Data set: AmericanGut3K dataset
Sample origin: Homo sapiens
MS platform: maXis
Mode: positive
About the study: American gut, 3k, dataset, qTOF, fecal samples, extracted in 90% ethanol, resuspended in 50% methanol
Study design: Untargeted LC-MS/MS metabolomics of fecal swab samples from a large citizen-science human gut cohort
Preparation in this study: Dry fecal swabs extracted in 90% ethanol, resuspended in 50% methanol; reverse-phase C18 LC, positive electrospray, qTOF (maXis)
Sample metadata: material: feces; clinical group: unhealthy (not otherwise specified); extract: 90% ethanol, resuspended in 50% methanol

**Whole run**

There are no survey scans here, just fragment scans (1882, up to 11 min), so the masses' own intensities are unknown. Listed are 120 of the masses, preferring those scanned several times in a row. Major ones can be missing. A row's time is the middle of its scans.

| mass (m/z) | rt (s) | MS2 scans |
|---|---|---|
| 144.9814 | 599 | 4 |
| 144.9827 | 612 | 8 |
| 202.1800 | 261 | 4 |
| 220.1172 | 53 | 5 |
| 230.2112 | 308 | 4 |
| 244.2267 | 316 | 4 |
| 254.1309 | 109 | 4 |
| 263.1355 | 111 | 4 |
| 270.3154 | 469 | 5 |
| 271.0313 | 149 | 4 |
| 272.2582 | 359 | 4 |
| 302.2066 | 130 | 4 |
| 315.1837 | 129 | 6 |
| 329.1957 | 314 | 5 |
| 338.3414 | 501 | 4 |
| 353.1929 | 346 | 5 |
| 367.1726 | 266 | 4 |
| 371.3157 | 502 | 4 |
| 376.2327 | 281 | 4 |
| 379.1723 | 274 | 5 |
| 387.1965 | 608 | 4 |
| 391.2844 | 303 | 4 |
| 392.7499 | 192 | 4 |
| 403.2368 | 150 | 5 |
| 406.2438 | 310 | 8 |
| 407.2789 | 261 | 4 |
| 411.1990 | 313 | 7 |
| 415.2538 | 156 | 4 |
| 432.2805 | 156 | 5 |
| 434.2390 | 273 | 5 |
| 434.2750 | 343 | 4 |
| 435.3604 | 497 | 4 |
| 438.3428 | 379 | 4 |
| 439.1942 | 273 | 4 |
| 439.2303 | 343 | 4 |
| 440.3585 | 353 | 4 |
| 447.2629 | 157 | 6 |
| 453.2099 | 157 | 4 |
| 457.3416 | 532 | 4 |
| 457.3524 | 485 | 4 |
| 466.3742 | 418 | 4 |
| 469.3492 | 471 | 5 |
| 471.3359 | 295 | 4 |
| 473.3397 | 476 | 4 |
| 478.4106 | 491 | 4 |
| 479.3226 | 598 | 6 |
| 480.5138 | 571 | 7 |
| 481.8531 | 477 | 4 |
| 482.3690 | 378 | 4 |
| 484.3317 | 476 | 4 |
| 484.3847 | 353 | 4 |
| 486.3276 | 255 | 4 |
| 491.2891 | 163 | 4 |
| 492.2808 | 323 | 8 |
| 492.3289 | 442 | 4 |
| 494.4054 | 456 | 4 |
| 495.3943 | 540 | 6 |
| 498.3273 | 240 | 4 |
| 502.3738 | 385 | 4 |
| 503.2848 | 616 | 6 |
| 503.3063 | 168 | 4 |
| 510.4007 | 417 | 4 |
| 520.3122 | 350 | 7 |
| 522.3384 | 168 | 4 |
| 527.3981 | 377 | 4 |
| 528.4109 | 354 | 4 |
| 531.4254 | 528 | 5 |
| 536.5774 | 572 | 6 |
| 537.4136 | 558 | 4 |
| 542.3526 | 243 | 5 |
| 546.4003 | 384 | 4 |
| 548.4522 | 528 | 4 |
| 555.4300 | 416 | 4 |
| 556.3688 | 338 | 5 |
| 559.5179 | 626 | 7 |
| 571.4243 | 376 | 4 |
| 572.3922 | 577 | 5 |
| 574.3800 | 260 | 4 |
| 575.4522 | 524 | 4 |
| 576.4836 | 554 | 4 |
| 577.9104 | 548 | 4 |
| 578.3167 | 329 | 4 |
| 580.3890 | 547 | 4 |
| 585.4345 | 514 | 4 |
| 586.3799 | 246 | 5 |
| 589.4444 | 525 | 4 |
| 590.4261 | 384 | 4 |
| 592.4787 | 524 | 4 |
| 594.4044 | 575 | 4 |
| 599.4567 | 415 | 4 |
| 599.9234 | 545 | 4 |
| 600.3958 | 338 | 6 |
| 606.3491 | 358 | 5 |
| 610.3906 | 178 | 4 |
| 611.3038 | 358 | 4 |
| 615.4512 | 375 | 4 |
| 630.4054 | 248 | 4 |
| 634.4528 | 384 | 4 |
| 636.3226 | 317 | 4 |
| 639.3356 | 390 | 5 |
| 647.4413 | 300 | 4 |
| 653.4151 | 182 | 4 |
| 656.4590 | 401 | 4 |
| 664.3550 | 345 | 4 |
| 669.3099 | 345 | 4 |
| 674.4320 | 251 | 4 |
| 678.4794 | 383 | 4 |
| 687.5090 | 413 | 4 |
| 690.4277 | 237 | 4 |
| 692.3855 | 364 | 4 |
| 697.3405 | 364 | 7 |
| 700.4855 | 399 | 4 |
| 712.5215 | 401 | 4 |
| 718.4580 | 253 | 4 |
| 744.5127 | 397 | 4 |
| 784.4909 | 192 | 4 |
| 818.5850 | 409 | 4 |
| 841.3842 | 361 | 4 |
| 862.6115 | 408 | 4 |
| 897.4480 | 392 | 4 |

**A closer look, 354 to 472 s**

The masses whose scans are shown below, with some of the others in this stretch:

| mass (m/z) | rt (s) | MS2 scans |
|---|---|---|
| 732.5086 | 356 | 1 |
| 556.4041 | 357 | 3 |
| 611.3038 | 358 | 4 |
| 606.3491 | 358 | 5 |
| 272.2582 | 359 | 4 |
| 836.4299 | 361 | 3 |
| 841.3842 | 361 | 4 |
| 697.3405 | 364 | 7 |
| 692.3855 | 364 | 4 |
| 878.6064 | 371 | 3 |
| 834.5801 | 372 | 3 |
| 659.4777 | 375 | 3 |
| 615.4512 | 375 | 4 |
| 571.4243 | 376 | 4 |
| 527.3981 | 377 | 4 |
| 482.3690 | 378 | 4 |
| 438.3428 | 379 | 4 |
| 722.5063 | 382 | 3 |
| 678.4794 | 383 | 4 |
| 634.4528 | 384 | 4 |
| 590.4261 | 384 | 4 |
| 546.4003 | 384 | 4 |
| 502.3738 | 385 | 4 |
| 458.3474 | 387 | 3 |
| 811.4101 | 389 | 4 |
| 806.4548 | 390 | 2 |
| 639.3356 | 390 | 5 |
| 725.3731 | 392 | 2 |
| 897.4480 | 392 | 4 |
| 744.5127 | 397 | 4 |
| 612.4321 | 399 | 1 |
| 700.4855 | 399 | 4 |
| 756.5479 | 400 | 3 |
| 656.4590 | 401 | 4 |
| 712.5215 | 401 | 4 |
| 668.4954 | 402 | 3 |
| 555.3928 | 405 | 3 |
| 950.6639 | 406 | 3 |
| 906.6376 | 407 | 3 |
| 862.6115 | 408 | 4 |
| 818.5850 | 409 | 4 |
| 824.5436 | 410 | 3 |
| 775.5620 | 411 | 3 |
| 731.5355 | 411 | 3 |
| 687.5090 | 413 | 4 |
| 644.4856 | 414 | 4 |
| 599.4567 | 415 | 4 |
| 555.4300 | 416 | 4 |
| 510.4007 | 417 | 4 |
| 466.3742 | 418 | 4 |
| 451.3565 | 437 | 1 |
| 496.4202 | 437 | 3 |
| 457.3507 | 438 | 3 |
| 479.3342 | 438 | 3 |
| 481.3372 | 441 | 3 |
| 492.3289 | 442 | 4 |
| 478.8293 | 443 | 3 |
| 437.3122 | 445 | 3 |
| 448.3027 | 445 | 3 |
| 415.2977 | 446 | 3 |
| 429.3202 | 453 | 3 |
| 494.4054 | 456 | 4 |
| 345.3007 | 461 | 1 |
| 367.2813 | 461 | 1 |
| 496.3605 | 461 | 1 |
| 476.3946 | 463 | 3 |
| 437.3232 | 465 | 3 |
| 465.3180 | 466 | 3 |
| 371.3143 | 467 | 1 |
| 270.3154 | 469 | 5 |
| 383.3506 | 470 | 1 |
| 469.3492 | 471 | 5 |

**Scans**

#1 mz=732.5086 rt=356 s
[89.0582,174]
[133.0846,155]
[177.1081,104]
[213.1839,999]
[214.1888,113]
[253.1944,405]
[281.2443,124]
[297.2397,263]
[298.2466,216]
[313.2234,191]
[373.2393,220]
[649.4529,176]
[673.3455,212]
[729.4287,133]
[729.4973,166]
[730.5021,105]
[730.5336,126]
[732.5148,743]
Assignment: No formula scored well. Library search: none.

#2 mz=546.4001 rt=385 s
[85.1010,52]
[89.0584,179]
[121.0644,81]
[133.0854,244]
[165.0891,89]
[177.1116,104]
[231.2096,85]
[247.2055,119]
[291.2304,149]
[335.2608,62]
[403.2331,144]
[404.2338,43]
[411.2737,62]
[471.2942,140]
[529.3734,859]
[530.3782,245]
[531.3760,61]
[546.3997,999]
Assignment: C29H56NO8+; most likely C29H52O8 as [M+NH4]+. No structure assigned. (p = 0.89).
Peak formulas, by exact mass:
546.3997 = C29H56NO8+ precursor
529.3734 = C29H53O8+ loss of NH3
403.2331 = C20H35O8+
291.2304 = C19H31O2+
247.2055 = C17H27O+
231.2096 = C17H27+
121.0644 = C8H9O+
85.1010 = C6H13+
Ranked candidates for C29H52O8 [M+NH4]+:
CCCCCCC(C)(C)c1ccc(OCCOCCOCCOCCOCCOCCOCCO)cc1 (0.21)
CCCCCCCCCc1ccc(OCCOCCOCCOCCOCCOCCOCCO)cc1 (0.12)
none of these (0.67)

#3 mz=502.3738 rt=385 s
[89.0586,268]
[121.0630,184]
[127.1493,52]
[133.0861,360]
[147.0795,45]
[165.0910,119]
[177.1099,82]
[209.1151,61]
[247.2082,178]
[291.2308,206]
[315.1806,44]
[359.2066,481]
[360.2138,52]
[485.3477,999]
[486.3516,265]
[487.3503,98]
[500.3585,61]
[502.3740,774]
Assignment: C27H52NO7+; most likely C27H48O7 as [M+NH4]+. No structure assigned. (p = 0.87). Class: Benzene and substituted derivatives.
Peak formulas, by exact mass:
502.3740 = C27H52NO7+ precursor
485.3477 = C27H49O7+ loss of NH3
359.2066 = C18H31O7+
315.1806 = C16H27O6+
165.0910 = C10H13O2+
147.0795 = C10H11O+
Ranked candidates for C27H48O7 [M+NH4]+:
CCCCCCC(C)(C)c1ccc(OCCOCCOCCOCCOCCOCCO)cc1 (0.13)
CCCCCCCCCc1ccc(OCCOCCOCCOCCOCCOCCO)cc1 (0.12)
none of these (0.75)

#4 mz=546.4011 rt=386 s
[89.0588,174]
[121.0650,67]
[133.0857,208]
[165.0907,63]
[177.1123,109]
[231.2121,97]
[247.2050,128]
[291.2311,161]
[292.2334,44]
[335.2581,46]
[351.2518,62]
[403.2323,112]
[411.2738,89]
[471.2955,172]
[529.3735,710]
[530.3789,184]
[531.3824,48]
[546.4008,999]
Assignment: C29H56NO8+; most likely C29H52O8 as [M+NH4]+. No structure assigned. (p = 0.88).
Peak formulas, by exact mass:
546.4008 = C29H56NO8+ precursor
529.3735 = C29H53O8+ loss of NH3
403.2323 = C20H35O8+
291.2311 = C19H31O2+
247.2050 = C17H27O+
165.0907 = C10H13O2+
121.0650 = C8H9O+
Ranked candidates for C29H52O8 [M+NH4]+:
CCCCCCC(C)(C)c1ccc(OCCOCCOCCOCCOCCOCCOCCO)cc1 (0.21)
CCCCCCCCCc1ccc(OCCOCCOCCOCCOCCOCCOCCO)cc1 (0.12)
none of these (0.67)

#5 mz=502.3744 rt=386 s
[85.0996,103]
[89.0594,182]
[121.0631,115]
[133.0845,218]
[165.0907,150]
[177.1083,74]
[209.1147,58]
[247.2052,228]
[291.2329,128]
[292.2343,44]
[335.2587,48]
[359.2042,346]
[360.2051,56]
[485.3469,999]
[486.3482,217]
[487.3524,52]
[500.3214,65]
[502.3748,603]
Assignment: Ion formula probably C27H52NO7+. This scan alone may not settle the call. (p = 0.82).
Peak formulas, by exact mass:
502.3748 = C27H52NO7+ precursor
485.3469 = C27H49O7+ loss of NH3
359.2042 = C18H31O7+
247.2052 = C17H27O+
165.0907 = C10H13O2+
Ranked candidates for C27H48O7 [M+NH4]+:
CCCCCCCCCc1ccc(OCCOCCOCCOCCOCCOCCO)cc1 (0.27)
CCCCCCCCCc1ccccc1OCCOCCOCCOCCOCCOCCO (0.21)
none of these (0.52)

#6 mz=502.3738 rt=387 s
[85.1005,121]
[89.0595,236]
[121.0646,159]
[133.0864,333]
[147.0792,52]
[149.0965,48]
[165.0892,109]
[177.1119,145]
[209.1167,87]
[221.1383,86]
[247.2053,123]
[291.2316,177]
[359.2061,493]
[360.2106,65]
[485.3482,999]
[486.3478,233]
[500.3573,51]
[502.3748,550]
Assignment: C27H52NO7+; most likely C27H48O7 as [M+NH4]+. No structure assigned. (p = 0.86). Class: Benzene and substituted derivatives.
Peak formulas, by exact mass:
502.3748 = C27H52NO7+ precursor
485.3482 = C27H49O7+ loss of NH3
359.2061 = C18H31O7+
247.2053 = C17H27O+
209.1167 = C12H17O3+
149.0965 = C10H13O+
147.0792 = C10H11O+
121.0646 = C8H9O+
85.1005 = C6H13+
Ranked candidates for C27H48O7 [M+NH4]+:
CCCCCCC(C)(C)c1ccc(OCCOCCOCCOCCOCCOCCO)cc1 (0.13)
CCCCCCCCCc1ccc(OCCOCCOCCOCCOCCOCCO)cc1 (0.12)
none of these (0.75)

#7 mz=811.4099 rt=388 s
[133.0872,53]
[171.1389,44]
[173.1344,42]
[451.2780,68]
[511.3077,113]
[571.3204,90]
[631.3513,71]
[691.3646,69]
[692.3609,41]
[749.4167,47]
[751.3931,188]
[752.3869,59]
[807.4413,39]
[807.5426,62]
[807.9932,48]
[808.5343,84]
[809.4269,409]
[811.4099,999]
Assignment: Ion formula probably C39H64NaO16+. This scan alone may not settle the call.

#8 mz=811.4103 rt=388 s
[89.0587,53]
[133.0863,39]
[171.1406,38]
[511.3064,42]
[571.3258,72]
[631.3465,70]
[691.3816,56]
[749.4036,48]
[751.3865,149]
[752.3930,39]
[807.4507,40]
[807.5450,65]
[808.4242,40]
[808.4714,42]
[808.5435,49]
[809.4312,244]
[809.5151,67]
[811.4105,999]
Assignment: Ion formula probably C41H63O16+. This scan alone may not settle the call.

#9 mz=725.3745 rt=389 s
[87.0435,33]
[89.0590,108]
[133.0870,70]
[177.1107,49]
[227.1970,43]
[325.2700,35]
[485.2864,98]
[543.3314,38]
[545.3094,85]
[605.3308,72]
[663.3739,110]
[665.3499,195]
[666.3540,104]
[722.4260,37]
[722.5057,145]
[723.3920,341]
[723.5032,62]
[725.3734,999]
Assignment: Ion formula probably C35H58NaO14+. This scan alone may not settle the call. (p = 0.67).
Peak formulas, by exact mass:
725.3734 = C35H58NaO14+ precursor
666.3540 = C33H55NaO12+•
665.3499 = C33H54NaO12+ loss of C2H4O2
663.3739 = C34H56NaO11+ loss of CH2O3
545.3094 = C29H46NaO8+
485.2864 = C27H42NaO6+
325.2700 = C18H38NaO3+
89.0590 = C4H9O2+
87.0435 = C4H7O2+

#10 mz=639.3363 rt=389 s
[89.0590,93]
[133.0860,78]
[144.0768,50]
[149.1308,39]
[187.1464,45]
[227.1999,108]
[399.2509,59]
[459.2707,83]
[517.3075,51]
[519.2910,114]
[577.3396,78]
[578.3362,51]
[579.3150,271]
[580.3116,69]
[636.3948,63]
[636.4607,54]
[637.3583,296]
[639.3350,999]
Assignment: Ion formula probably C31H52NaO12+. This scan alone may not settle the call. (p = 0.79).
Peak formulas, by exact mass:
639.3350 = C31H52NaO12+ precursor
459.2707 = C25H40NaO6+
399.2509 = C23H36NaO4+
227.1999 = C14H27O2+
89.0590 = C4H9O2+

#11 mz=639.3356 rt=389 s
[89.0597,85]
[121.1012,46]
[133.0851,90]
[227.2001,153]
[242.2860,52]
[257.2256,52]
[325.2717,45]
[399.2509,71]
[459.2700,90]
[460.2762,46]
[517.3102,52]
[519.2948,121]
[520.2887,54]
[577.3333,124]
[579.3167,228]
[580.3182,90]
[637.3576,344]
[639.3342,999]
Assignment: Ion formula probably C31H52NaO12+. This scan alone may not settle the call. (p = 0.79).
Peak formulas, by exact mass:
639.3342 = C31H52NaO12+ precursor
579.3167 = C31H47O10+
577.3333 = C30H50NaO9+ loss of CH2O3
520.2887 = C25H44O11+•
517.3102 = C28H46NaO7+
460.2762 = C25H41NaO6+•
459.2700 = C25H40NaO6+
399.2509 = C23H36NaO4+
257.2256 = C19H29+
227.2001 = C14H27O2+
121.1012 = C9H13+
89.0597 = C4H9O2+

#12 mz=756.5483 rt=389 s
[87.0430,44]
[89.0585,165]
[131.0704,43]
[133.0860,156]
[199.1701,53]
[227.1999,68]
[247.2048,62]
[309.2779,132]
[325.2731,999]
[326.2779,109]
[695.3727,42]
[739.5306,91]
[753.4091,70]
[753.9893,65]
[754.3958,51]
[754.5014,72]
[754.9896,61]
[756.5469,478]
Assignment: Fragments with one fitting formula: 89.0585 C4H9O2+. Formula candidates: C38H78NO13+, score 0.11. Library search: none.

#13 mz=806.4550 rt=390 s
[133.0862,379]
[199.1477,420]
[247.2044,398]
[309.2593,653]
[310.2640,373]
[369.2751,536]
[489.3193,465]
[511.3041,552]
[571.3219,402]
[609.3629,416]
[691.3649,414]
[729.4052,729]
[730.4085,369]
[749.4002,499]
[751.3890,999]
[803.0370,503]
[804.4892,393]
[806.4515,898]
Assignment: Ion formula probably C39H68NO16+. This scan alone may not settle the call. (p = 0.78).
Peak formulas, by exact mass:
806.4515 = C39H68NO16+ precursor
730.4085 = C37H62O14+•
729.4052 = C37H61O14+ loss of C2H7NO2
691.3649 = C37H55O12+
609.3629 = C33H53O10+
489.3193 = C29H45O6+
310.2640 = C23H34+•
247.2044 = C17H27O+
199.1477 = C15H19+

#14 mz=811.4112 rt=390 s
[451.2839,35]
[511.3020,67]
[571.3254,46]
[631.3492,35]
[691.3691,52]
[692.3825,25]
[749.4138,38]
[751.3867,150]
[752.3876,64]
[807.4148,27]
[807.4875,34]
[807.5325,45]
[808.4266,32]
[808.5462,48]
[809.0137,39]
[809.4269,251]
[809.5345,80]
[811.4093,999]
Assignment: Ion formula probably C39H64NaO16+. This scan alone may not settle the call.

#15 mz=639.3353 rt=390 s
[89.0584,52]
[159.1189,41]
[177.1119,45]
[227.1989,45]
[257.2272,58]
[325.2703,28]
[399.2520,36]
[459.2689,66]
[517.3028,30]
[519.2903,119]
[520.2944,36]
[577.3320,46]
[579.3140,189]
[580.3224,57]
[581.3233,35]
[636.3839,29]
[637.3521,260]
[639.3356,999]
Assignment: Ion formula probably C31H52NaO12+. This scan alone may not settle the call. (p = 0.79).
Peak formulas, by exact mass:
639.3356 = C31H52NaO12+ precursor
577.3320 = C30H50NaO9+ loss of CH2O3
519.2903 = C27H44NaO8+
517.3028 = C26H45O10+
459.2689 = C25H40NaO6+
399.2520 = C23H36NaO4+
325.2703 = C18H38NaO3+
257.2272 = C19H29+
227.1989 = C14H27O2+

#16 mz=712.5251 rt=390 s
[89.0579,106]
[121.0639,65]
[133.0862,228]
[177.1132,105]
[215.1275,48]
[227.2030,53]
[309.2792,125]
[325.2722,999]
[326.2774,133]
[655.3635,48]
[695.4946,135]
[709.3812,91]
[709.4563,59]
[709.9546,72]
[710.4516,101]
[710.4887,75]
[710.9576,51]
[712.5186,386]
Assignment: Losses from the precursor: NH3 to 695.4946. No formula scored well. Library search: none.

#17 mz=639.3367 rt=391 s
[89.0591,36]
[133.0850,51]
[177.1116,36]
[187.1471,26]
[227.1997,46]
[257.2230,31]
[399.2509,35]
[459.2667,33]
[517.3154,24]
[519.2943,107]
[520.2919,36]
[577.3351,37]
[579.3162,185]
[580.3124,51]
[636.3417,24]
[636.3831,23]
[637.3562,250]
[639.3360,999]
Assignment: Ion formula probably C31H52NaO12+. This scan alone may not settle the call. (p = 0.79).
Peak formulas, by exact mass:
639.3360 = C31H52NaO12+ precursor
577.3351 = C30H50NaO9+ loss of CH2O3
399.2509 = C23H36NaO4+
227.1997 = C14H27O2+
187.1471 = C14H19+
89.0591 = C4H9O2+

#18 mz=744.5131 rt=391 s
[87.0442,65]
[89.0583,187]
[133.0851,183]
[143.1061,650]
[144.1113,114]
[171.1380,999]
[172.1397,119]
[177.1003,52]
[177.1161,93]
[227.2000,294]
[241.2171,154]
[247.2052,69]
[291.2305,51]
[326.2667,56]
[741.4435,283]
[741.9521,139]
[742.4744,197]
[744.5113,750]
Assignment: Tentatively CCCCCCCC(=O)OCCOCCOCCOCCOCCOCCOCCOCCOCCOCCOCCOC(=O)CCCCC or a related isomer (C36H70O14, [M+NH4]+). (p = 0.50).
Peak formulas, by exact mass:
744.5113 = C36H74NO14+ precursor
326.2667 = C19H36NO3+
291.2305 = C19H31O2+
247.2052 = C17H27O+
241.2171 = C15H29O2+
227.2000 = C14H27O2+
171.1380 = C10H19O2+
143.1061 = C8H15O2+
87.0442 = C4H7O2+
Ranked candidates for C36H70O14 [M+NH4]+:
CCCCCCCC(=O)OCCOCCOCCOCCOCCOCCOCCOCCOCCOCCOCCOC(=O)CCCCC (0.19)
CCCCCC(=O)OCCOCCOCCOCCOCCOCCOCCOCCOCCOCCOCCOC(=O)C(CC)CCCC (0.15)
none of these (0.66)

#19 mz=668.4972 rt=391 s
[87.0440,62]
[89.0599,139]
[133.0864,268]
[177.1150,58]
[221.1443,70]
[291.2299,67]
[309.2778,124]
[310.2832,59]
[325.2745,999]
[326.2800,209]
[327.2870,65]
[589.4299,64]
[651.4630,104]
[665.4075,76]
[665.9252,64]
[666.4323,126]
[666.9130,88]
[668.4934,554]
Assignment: Fragments with one fitting formula: 89.0599 C4H9O2+, 87.0440 C4H7O2+. No formula scored well. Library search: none.

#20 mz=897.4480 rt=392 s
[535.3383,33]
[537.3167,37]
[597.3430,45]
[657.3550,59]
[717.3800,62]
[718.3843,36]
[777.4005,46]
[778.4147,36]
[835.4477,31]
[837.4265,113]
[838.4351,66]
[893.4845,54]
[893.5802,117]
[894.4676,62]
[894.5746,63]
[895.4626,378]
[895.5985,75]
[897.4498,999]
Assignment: Ion formula probably C43H70NaO18+. This scan alone may not settle the call.

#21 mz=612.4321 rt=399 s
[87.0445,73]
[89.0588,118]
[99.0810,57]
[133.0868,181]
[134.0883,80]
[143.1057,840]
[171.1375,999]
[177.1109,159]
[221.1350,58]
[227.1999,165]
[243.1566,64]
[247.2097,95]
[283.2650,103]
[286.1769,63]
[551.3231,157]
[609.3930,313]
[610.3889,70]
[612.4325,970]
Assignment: Fragments with one fitting formula: 99.0810 C6H11O+, 89.0588 C4H9O2+, 87.0445 C4H7O2+. No formula scored well. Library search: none.

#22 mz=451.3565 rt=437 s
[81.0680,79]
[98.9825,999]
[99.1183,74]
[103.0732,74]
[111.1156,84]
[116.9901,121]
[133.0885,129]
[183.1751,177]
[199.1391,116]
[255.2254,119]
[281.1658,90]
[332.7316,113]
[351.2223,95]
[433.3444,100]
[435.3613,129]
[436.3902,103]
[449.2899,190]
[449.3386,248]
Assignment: Losses from the precursor: H2O to 433.3444. Fragments with one fitting formula: 111.1156 C8H15+. No formula scored well. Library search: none.

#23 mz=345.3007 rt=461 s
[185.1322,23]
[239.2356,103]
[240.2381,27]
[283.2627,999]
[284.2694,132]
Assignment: Likely 2-(2-hydroxyethoxy)ethyl hexadecanoate, CCCCCCCCCCCCCCCC(=O)OCCOCCO or a close isomer (C20H40O4, [M+H]+). (p = 0.80). Class: Fatty Acyls.
Peak formulas, by exact mass:
283.2627 = C18H35O2+ loss of C2H6O2
239.2356 = C16H31O+

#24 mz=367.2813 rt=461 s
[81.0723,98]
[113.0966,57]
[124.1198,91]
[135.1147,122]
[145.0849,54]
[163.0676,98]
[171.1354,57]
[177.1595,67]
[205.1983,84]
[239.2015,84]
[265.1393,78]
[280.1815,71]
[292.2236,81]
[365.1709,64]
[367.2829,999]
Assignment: Comes out with scan 23, and together they fit one molecule, C20H40O4, as [M+H]+ there and [M+Na]+ here. That would make the ion C20H40NaO4+.

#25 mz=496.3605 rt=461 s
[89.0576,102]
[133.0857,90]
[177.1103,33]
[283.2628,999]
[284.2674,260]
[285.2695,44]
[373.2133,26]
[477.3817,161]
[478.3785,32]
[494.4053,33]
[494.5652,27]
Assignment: Ion formula probably C28H50NO6+. This scan alone may not settle the call. (p = 0.73).
Peak formulas, by exact mass:
283.2628 = C18H35O2+

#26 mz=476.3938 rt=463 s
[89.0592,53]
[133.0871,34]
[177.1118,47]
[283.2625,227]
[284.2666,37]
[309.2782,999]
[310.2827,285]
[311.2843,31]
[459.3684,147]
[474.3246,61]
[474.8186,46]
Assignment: Ion formula C26H54NO6+; adduct and structure open. Much of the strong signal is not assigned to this ion.

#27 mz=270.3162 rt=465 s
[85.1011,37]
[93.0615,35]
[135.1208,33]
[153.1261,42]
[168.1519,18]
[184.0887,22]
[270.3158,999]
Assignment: Ion formula probably C18H40N+.

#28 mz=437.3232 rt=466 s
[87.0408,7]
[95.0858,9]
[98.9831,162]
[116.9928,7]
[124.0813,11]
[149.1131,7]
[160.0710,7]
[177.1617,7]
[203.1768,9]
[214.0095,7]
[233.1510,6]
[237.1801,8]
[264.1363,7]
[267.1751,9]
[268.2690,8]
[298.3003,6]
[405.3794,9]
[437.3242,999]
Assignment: Ion formula probably C24H46NaO5+. This ion alone may not settle the call. (p = 0.69).
Peak formulas, by exact mass:
437.3242 = C24H46NaO5+ precursor
95.0858 = C7H11+

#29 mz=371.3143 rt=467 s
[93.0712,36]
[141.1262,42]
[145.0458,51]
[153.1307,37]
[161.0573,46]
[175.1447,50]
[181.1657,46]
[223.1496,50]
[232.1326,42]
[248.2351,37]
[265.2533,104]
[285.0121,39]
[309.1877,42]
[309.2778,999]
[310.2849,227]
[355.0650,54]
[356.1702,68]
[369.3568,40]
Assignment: Ion formula probably C22H43O4+. (p = 0.61).
Peak formulas, by exact mass:
309.2778 = C20H37O2+ loss of C2H6O2
265.2533 = C18H33O+
141.1262 = C9H17O+

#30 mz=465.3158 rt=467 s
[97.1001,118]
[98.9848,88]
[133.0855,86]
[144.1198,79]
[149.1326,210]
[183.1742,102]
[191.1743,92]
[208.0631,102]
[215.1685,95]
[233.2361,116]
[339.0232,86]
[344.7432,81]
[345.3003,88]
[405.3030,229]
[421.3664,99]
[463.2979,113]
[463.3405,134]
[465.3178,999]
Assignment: Ion formula probably C25H46NaO6+. This scan alone may not settle the call.

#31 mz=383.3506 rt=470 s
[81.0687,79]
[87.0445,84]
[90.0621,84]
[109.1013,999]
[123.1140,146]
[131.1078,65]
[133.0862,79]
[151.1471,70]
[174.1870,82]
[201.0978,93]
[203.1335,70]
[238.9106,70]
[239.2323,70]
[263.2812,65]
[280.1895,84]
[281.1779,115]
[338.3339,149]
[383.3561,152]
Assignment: Ion formula probably C24H47O3+. (p = 0.59).
Peak formulas, by exact mass:
151.1471 = C11H19+
109.1013 = C8H13+
87.0445 = C4H7O2+
81.0687 = C6H9+
Ranked candidates for C24H46O3 [M+H]+:
4-(oxolan-2-yl)butan-2-yl hexadecanoate, CCCCCCCCCCCCCCCC(=O)OC(C)CCC1CCCO1 (0.04)
none of these (0.96)

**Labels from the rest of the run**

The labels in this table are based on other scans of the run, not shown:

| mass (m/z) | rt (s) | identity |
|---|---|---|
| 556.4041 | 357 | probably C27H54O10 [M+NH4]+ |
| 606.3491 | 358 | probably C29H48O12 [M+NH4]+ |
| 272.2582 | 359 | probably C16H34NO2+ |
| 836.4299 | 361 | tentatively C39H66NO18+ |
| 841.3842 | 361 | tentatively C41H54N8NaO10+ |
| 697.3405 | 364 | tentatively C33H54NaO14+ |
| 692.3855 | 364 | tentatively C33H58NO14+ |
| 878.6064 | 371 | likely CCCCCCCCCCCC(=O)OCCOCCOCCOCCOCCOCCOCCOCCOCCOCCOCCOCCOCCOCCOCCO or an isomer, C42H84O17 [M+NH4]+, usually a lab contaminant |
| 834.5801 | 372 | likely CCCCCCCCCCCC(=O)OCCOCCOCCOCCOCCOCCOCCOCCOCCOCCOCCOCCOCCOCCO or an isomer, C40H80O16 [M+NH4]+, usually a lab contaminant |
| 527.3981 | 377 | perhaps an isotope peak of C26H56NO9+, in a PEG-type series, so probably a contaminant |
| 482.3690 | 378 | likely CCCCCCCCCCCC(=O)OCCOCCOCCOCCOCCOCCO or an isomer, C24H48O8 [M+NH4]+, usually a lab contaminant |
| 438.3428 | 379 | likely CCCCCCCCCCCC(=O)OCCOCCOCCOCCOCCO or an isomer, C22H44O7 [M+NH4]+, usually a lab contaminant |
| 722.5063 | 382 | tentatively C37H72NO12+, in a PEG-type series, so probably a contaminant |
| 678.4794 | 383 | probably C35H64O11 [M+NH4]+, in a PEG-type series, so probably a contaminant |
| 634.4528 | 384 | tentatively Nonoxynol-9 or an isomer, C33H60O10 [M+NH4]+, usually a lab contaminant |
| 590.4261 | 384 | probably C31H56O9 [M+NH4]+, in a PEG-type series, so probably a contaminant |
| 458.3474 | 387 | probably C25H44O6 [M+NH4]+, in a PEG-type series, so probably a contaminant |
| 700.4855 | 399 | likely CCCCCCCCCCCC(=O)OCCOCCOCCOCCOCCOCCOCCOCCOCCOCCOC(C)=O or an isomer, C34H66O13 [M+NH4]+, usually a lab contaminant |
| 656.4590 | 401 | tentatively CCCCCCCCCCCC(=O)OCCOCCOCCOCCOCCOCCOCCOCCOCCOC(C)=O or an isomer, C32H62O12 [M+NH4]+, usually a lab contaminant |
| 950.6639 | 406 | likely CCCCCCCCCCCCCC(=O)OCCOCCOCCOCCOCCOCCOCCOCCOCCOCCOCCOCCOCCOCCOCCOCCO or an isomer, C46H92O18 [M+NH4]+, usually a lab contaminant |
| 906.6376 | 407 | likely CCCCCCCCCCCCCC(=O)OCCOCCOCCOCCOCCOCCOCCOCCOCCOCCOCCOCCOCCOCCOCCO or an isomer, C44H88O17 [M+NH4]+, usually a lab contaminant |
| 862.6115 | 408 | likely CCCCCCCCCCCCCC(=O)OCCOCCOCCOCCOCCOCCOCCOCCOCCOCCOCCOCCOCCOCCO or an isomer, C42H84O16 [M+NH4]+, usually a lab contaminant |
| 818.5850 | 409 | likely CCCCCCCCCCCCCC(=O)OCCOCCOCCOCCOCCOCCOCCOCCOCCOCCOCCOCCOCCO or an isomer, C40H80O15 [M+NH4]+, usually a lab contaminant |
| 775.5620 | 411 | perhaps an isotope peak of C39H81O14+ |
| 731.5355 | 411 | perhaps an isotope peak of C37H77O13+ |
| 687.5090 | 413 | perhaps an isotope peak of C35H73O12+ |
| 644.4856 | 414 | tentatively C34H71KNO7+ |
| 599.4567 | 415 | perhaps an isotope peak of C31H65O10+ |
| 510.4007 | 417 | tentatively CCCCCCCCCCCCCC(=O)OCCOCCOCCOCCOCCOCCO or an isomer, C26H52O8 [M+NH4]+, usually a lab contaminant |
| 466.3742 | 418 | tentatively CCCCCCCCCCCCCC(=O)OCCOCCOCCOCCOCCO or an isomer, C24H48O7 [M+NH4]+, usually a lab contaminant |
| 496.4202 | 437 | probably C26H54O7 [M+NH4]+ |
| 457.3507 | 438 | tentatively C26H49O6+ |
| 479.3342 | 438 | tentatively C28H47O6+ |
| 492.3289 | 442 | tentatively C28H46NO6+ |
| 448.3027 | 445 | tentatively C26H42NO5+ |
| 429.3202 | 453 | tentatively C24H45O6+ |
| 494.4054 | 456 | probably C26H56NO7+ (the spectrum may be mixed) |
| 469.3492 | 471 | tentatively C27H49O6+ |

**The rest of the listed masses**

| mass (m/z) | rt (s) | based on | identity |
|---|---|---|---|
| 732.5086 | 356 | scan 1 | no label |
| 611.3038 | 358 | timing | probably [M+Na]+ of the molecule that gives 606.3491 (C29H48O12) |
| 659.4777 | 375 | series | probably an ethoxylated polymer, one of a series with steps of C2H4O |
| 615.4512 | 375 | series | probably an ethoxylated polymer, one of a series with steps of C2H4O |
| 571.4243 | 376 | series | probably an ethoxylated polymer, one of a series with steps of C2H4O |
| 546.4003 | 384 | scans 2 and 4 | probably C29H52O8 [M+NH4]+, in a PEG-type series, so probably a contaminant |
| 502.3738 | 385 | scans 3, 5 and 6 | probably C27H48O7 [M+NH4]+, in a PEG-type series, so probably a contaminant |
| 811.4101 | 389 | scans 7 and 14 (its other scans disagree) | tentatively C39H64NaO16+ |
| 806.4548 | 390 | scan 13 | tentatively C39H68NO16+ |
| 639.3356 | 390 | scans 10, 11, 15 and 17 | tentatively C31H52NaO12+ |
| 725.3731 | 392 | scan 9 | tentatively C35H58NaO14+ |
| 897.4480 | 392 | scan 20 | tentatively C43H70NaO18+ |
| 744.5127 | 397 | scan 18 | tentatively CCCCCCCC(=O)OCCOCCOCCOCCOCCOCCOCCOCCOCCOCCOCCOC(=O)CCCCC or an isomer, C36H70O14 [M+NH4]+, usually a lab contaminant |
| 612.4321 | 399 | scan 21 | no label |
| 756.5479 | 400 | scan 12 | no label |
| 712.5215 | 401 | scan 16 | no label |
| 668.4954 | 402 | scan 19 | no label |
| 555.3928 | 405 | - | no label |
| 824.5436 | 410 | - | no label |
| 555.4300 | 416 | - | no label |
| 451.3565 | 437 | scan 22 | no label |
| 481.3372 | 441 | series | probably an ethoxylated polymer, one of a series with steps of C2H4O |
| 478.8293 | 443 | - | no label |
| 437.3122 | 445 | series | probably an ethoxylated polymer, one of a series with steps of C2H4O |
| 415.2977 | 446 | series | probably an ethoxylated polymer, one of a series with steps of C2H4O |
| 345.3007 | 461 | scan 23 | likely 2-(2-hydroxyethoxy)ethyl hexadecanoate or an isomer, C20H40O4 [M+H]+, usually a lab contaminant |
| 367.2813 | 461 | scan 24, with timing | probably [M+Na]+ of the molecule that gives 345.3007 (likely 2-(2-hydroxyethoxy)ethyl hexadecanoate or an isomer), usually a lab contaminant |
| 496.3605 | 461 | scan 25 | tentatively C28H50NO6+ |
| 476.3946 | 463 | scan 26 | probably C26H54NO6+ (the spectrum may be mixed) |
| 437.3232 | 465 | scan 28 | tentatively C24H46NaO5+ |
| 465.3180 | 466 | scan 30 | tentatively C25H46NaO6+ |
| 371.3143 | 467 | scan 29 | tentatively C22H43O4+ |
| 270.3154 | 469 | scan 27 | tentatively C18H40N+ |
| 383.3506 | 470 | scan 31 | tentatively C24H47O3+ |

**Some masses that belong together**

- At 358 s, 2 masses probably come from one molecule, C29H48O12: 606.3491 [M+NH4]+ and 611.3038 [M+Na]+.
- At 461 s, 2 masses probably come from one molecule, likely 2-(2-hydroxyethoxy)ethyl hexadecanoate or an isomer (C20H40O4), usually a lab contaminant: 345.3007 [M+H]+ and 367.2813 [M+Na]+.